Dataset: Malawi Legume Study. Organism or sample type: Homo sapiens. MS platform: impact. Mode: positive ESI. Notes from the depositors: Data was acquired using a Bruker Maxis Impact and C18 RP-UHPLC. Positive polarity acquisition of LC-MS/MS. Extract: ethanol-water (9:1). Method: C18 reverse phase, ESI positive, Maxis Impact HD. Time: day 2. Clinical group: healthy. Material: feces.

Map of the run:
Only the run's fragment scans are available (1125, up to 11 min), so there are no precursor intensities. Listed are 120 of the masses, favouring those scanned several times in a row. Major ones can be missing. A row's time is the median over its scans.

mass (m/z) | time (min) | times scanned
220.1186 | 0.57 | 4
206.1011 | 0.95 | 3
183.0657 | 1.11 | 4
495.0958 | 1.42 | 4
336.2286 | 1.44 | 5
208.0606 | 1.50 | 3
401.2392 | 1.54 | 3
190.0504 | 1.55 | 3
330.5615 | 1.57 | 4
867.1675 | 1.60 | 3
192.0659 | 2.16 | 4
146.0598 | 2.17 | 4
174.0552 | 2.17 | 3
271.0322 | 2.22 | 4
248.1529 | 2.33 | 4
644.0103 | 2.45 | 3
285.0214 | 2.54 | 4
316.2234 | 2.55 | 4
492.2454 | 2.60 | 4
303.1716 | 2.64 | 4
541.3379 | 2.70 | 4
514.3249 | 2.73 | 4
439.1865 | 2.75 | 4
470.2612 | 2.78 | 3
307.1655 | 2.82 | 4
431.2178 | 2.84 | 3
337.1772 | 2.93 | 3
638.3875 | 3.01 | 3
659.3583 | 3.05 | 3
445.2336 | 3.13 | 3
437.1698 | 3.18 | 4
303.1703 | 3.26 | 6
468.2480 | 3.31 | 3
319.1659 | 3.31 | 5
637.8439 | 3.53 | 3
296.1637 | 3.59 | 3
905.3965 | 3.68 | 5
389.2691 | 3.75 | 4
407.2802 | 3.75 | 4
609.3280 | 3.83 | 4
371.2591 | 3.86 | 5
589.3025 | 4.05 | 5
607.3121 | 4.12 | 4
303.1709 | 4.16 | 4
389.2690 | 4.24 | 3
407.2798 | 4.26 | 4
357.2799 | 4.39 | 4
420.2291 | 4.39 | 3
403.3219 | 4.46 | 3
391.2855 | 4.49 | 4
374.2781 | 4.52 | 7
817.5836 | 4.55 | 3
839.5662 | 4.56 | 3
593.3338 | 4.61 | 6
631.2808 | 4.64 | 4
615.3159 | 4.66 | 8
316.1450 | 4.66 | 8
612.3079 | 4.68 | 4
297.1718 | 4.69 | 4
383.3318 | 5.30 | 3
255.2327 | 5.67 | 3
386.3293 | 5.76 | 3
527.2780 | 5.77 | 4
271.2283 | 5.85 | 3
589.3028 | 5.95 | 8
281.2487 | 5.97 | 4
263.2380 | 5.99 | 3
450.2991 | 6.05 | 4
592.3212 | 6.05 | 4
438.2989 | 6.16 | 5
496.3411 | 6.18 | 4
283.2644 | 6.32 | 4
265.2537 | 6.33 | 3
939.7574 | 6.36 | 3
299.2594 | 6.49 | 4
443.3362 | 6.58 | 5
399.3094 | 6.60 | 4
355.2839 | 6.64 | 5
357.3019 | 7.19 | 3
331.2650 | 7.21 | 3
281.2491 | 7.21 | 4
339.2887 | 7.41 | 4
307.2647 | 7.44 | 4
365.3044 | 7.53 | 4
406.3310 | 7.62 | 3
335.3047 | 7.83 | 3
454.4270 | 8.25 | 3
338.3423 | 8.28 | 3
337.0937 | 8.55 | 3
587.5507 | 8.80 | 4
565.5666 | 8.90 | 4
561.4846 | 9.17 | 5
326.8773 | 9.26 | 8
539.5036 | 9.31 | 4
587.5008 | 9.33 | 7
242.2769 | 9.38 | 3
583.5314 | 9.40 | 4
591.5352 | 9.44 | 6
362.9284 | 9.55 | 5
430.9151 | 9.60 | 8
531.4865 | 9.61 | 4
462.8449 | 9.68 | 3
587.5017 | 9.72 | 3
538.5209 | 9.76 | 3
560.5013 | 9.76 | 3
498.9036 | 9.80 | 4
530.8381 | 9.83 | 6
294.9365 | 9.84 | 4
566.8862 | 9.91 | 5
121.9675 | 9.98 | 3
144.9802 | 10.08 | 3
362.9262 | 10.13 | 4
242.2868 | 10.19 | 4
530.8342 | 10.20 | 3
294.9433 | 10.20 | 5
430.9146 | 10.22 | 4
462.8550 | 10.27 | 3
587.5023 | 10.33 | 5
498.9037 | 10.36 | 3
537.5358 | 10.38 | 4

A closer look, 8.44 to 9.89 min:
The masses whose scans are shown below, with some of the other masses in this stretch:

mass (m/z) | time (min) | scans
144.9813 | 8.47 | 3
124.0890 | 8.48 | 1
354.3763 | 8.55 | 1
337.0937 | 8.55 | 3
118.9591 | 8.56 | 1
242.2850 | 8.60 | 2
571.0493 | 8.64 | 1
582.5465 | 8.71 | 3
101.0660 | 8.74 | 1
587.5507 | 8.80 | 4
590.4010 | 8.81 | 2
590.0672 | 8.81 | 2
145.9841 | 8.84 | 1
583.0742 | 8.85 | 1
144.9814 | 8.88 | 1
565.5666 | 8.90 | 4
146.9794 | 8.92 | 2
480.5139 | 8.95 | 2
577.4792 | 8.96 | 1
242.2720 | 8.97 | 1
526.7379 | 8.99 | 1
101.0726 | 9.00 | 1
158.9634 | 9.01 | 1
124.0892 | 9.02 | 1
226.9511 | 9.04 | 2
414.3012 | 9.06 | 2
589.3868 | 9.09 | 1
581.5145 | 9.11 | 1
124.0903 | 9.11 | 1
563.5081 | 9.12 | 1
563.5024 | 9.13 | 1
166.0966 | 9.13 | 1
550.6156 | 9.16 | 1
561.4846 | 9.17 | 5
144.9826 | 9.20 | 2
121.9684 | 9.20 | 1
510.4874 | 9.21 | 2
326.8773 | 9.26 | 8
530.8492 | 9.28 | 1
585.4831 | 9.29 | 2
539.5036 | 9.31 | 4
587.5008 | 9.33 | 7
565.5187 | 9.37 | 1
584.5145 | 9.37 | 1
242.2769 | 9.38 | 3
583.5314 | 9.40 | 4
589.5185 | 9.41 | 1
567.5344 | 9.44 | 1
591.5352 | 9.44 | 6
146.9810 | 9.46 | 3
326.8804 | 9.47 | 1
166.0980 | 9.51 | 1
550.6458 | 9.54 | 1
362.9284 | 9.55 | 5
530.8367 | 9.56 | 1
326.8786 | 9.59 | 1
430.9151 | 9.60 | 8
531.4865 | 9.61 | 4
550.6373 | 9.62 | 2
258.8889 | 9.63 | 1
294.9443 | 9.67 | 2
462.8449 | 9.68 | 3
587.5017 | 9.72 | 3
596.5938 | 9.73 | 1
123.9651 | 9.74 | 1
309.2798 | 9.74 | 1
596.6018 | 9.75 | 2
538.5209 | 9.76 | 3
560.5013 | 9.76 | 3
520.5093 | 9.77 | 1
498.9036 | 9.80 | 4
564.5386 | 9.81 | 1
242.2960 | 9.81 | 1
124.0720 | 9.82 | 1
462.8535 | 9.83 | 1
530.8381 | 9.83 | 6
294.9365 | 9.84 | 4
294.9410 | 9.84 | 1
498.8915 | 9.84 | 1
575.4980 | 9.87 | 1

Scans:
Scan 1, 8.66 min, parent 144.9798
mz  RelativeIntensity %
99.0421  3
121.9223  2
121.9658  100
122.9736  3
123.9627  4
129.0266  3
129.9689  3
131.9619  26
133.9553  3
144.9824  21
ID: Likely inorganic or metal-containing ion. (p = 0.80)

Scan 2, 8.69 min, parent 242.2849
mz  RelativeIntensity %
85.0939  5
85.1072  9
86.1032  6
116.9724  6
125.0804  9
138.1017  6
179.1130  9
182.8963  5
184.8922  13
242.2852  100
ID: Best ion formula, uncertain: C16H36N+.

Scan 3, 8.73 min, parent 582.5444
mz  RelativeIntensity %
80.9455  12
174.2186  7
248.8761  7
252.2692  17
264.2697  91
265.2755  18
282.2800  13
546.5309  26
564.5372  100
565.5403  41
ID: Composition C36H72NO4+; not identified further. This scan alone may not settle the call.

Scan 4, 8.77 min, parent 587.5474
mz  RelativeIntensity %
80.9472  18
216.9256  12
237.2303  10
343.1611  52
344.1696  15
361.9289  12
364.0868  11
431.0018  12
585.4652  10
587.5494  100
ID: Best ion formula, uncertain: C36H72N2NaO2+. Another ion of the same compound would help confirm this.

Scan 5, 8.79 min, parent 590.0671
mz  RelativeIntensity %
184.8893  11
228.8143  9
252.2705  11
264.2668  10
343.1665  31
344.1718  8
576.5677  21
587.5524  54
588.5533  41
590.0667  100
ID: Likely inorganic or metal-containing ion. This scan alone may not settle the call. (p = 0.78)

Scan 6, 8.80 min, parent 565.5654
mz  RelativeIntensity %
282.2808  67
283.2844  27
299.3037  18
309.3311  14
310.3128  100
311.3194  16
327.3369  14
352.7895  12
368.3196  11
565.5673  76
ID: Composition C36H73N2O2+; not identified further. This scan alone may not settle the call.

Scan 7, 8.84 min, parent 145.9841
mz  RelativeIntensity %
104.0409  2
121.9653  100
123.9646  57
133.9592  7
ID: Likely inorganic or metal-containing ion. (p = 0.80)

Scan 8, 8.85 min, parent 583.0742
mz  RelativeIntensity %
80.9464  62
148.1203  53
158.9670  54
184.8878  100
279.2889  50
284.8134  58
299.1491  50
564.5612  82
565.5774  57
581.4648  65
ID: Likely inorganic or metal-containing ion. This scan alone may not settle the call. (p = 0.78)

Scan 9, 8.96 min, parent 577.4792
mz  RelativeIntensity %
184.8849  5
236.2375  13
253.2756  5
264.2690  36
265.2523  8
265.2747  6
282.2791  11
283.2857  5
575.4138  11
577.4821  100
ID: Best ion formula, uncertain: C34H66NaO5+. This scan alone may not settle the call.

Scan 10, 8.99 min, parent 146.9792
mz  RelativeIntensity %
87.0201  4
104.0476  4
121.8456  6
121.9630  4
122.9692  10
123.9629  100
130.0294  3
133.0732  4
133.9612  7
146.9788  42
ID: Likely inorganic or metal-containing ion. (p = 0.80)

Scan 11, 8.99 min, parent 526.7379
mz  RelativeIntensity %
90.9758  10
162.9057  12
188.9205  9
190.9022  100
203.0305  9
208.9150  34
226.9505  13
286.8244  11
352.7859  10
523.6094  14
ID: Likely inorganic or metal-containing ion. (p = 0.65)

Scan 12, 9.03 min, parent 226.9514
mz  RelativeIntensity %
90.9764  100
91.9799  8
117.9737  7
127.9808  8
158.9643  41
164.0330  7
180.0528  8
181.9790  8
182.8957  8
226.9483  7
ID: Likely salt cluster ion. (p = 0.80)

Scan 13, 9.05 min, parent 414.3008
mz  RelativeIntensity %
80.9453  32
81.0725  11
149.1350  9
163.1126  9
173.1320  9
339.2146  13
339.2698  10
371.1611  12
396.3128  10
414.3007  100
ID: Best ion formula, uncertain: C26H40NO3+.

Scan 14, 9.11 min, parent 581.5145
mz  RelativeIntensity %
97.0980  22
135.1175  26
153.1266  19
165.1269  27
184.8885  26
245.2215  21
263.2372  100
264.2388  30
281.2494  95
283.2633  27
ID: Ion C36H69O5+, likely [M+H]+ of C36H68O5; structure open.

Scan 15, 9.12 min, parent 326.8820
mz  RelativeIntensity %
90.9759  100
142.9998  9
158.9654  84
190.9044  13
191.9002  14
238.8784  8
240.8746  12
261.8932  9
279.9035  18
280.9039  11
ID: Likely inorganic or metal-containing ion. (p = 0.65)

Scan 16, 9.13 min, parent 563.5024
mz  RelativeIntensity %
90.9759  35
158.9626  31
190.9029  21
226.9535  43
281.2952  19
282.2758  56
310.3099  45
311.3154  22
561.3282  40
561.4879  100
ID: Composition C36H67O4+; not identified further. This scan alone may not settle the call. Some main peaks are unassigned, so the spectrum may be mixed.

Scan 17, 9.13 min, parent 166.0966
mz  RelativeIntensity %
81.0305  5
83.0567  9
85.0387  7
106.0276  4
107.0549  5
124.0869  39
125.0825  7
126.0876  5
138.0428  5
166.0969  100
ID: Fragments with one fitting formula: 124.0869 C6H10N3+, 85.0387 C3H5N2O+. No confident formula. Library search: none.

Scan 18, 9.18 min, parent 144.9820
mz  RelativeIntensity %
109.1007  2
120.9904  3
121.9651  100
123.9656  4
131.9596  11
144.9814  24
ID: Likely inorganic or metal-containing ion. (p = 0.80)

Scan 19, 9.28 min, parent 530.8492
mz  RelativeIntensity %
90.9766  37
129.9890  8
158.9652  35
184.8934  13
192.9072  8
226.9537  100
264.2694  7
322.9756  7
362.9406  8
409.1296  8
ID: Likely inorganic or metal-containing ion. (p = 0.65)

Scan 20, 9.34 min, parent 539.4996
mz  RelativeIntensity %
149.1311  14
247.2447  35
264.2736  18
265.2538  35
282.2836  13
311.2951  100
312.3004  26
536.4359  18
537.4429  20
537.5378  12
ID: No confident formula. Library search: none.

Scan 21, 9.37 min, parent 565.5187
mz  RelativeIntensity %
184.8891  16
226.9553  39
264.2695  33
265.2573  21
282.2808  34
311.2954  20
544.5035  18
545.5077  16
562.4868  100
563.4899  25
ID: Best ion formula, uncertain: C36H69O4+. Some main peaks are unassigned, so the spectrum may be mixed.

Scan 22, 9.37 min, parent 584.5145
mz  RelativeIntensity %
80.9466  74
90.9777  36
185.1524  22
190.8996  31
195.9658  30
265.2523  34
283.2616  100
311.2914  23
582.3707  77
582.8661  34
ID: No confident formula. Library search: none.

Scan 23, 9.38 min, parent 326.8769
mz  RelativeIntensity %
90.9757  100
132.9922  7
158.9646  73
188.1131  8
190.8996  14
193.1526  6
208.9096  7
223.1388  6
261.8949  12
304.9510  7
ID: Likely inorganic or metal-containing ion. (p = 0.80)

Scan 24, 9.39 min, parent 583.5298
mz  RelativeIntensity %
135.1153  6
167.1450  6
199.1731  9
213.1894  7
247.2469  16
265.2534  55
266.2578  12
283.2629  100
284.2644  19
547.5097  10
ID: Composition C36H71O5+; not identified further. This scan alone may not settle the call. (p = 0.94).
Peak formulas, by exact mass:
- 283.2629 C18H35O2+
- 547.5097 C36H67O3+

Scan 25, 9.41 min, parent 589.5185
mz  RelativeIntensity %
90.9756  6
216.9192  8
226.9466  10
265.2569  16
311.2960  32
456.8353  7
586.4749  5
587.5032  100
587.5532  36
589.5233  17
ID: Best ion formula, uncertain: C36H70NaO4+. This scan alone may not settle the call.

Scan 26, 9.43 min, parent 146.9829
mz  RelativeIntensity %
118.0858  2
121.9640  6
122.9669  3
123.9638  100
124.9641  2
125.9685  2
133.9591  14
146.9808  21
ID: Likely inorganic or metal-containing ion. (p = 0.80)

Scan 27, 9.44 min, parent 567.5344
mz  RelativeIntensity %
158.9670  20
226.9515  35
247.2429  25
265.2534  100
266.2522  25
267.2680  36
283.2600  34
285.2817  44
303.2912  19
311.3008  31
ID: Best ion formula, uncertain: C36H71O4+. Some main peaks are unassigned, so the spectrum may be mixed.

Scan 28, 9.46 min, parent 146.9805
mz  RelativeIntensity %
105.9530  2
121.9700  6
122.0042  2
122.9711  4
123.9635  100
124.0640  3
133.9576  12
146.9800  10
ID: Likely inorganic or metal-containing ion. (p = 0.80)

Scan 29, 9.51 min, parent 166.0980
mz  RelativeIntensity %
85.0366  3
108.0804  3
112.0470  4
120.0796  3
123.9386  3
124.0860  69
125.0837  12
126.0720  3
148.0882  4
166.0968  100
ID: Ion C8H12N3O+, likely [M+H]+ of C8H11N3O; structure open. This scan alone may not settle the call. (p = 0.93).
Peak formulas, by exact mass:
- 108.0804 C7H10N+
- 124.0860 C6H10N3+
- 166.0968 C8H12N3O+ (precursor)

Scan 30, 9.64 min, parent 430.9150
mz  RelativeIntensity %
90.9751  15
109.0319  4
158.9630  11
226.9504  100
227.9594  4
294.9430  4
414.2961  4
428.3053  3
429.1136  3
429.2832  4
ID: Likely salt cluster ion. (p = 0.80)

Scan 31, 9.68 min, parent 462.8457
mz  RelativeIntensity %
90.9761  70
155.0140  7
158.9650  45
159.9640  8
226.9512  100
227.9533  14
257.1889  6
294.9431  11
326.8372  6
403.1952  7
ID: Likely inorganic or metal-containing ion. This scan alone may not settle the call. (p = 0.78)

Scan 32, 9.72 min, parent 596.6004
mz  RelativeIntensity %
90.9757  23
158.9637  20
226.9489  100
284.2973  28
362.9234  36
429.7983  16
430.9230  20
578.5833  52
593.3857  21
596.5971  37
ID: Composition C38H78NO3+; not identified further. This scan alone may not settle the call. Some main peaks are unassigned, so the spectrum may be mixed.

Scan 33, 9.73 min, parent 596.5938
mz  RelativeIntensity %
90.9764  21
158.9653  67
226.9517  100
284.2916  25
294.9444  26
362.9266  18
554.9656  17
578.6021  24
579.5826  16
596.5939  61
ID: Likely inorganic or metal-containing ion. (p = 0.65)

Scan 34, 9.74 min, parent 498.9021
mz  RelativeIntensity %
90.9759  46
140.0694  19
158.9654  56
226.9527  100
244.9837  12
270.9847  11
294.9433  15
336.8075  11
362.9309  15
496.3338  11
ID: Likely salt cluster ion. (p = 0.65)

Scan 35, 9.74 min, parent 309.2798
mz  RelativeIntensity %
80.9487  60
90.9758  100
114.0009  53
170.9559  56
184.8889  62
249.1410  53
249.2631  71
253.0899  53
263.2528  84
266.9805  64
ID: Best ion formula, uncertain: C20H37O2+.

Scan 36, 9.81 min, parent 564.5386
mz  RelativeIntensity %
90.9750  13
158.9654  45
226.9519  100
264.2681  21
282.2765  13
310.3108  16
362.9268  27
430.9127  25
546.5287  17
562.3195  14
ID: Composition C36H70NO3+; not identified further. This scan alone may not settle the call. Some main peaks are unassigned, so the spectrum may be mixed.

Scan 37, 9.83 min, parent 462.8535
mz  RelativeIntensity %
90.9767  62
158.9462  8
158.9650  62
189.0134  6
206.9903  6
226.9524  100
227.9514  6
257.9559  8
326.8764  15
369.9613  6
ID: Likely inorganic or metal-containing ion. (p = 0.80)

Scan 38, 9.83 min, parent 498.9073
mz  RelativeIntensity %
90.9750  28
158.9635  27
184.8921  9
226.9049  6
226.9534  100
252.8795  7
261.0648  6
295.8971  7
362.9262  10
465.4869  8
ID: Likely inorganic or metal-containing ion. This scan alone may not settle the call. (p = 0.62)

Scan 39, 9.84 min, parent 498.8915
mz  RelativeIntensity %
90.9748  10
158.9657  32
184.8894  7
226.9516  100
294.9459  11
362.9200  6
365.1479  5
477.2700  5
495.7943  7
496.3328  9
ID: Likely inorganic or metal-containing ion. (p = 0.80)

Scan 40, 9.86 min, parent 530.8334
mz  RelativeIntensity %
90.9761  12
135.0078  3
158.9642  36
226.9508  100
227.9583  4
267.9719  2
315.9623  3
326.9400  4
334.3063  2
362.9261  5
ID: Likely inorganic or metal-containing ion. (p = 0.65)

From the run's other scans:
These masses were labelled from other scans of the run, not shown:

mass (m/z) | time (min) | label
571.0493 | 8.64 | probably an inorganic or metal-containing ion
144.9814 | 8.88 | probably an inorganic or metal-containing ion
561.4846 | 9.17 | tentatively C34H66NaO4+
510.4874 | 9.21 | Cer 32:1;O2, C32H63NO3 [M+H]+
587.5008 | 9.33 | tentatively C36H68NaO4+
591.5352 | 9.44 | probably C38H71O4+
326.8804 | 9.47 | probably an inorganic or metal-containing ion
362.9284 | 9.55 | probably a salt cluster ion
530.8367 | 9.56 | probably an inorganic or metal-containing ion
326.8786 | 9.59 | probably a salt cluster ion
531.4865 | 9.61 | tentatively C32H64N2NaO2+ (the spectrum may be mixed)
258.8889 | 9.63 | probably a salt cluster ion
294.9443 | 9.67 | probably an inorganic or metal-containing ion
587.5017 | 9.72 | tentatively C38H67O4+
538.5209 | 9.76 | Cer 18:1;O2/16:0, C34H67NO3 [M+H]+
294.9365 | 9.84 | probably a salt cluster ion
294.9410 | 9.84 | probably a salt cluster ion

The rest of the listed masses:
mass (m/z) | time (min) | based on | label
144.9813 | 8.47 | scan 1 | probably an inorganic or metal-containing ion
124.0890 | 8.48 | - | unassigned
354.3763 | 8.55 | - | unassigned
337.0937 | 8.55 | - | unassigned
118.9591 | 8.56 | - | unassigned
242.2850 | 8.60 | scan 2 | tentatively C16H36N+
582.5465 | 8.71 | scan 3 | probably C36H72NO4+
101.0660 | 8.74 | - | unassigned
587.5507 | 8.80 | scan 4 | tentatively C36H72N2NaO2+
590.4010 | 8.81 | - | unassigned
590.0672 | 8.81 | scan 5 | probably an inorganic or metal-containing ion
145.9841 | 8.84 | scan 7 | probably an inorganic or metal-containing ion
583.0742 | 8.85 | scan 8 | probably an inorganic or metal-containing ion
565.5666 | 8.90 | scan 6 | probably C36H73N2O2+
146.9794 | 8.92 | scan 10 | probably an inorganic or metal-containing ion
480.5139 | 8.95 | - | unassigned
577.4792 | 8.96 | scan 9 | tentatively C34H66NaO5+
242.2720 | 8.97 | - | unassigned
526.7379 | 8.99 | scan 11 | probably an inorganic or metal-containing ion
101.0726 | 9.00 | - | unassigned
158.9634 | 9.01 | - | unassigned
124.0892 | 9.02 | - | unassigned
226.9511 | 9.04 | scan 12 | probably a salt cluster ion
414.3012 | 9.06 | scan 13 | tentatively C26H40NO3+
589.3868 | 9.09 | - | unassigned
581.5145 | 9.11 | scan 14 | probably C36H68O5 [M+H]+
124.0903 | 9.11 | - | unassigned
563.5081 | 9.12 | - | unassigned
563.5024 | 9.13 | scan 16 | probably C36H67O4+ (the spectrum may be mixed)
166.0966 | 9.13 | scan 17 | unassigned
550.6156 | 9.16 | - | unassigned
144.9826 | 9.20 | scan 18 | probably an inorganic or metal-containing ion
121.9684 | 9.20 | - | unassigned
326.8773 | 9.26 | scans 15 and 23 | probably an inorganic or metal-containing ion
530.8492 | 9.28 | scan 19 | probably an inorganic or metal-containing ion
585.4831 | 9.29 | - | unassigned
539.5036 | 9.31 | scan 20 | unassigned
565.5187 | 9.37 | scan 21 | tentatively C36H69O4+ (the spectrum may be mixed)
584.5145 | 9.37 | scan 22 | unassigned
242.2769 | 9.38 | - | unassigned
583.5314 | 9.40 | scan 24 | probably C36H71O5+
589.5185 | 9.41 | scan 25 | tentatively C36H70NaO4+
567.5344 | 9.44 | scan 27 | tentatively C36H71O4+ (the spectrum may be mixed)
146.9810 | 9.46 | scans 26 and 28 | probably an inorganic or metal-containing ion
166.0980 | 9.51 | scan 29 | probably C8H11N3O [M+H]+
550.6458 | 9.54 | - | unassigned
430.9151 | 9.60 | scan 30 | probably a salt cluster ion
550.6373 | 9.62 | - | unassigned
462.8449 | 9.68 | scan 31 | probably an inorganic or metal-containing ion
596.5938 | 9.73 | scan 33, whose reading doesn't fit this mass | unassigned
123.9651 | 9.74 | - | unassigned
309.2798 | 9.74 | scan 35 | tentatively C20H37O2+
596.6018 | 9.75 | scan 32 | probably C38H78NO3+ (the spectrum may be mixed)
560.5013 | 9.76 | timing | probably [M+Na]+ of the molecule that gives 538.5209 (Cer 18:1;O2/16:0)
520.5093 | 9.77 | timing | probably [M+H-H2O]+ of the molecule that gives 538.5209 (Cer 18:1;O2/16:0)
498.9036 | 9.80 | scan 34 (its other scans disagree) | probably a salt cluster ion
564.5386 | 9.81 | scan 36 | probably C36H70NO3+ (the spectrum may be mixed)
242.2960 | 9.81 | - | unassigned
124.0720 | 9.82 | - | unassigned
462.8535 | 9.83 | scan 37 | probably an inorganic or metal-containing ion
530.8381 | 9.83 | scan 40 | probably an inorganic or metal-containing ion
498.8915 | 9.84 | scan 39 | probably an inorganic or metal-containing ion
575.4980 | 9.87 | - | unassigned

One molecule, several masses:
- At 9.76 min, 3 masses probably come from one molecule, Cer 18:1;O2/16:0 (C34H67NO3): 538.5209 [M+H]+, 560.5013 [M+Na]+ and 520.5093 [M+H-H2O]+.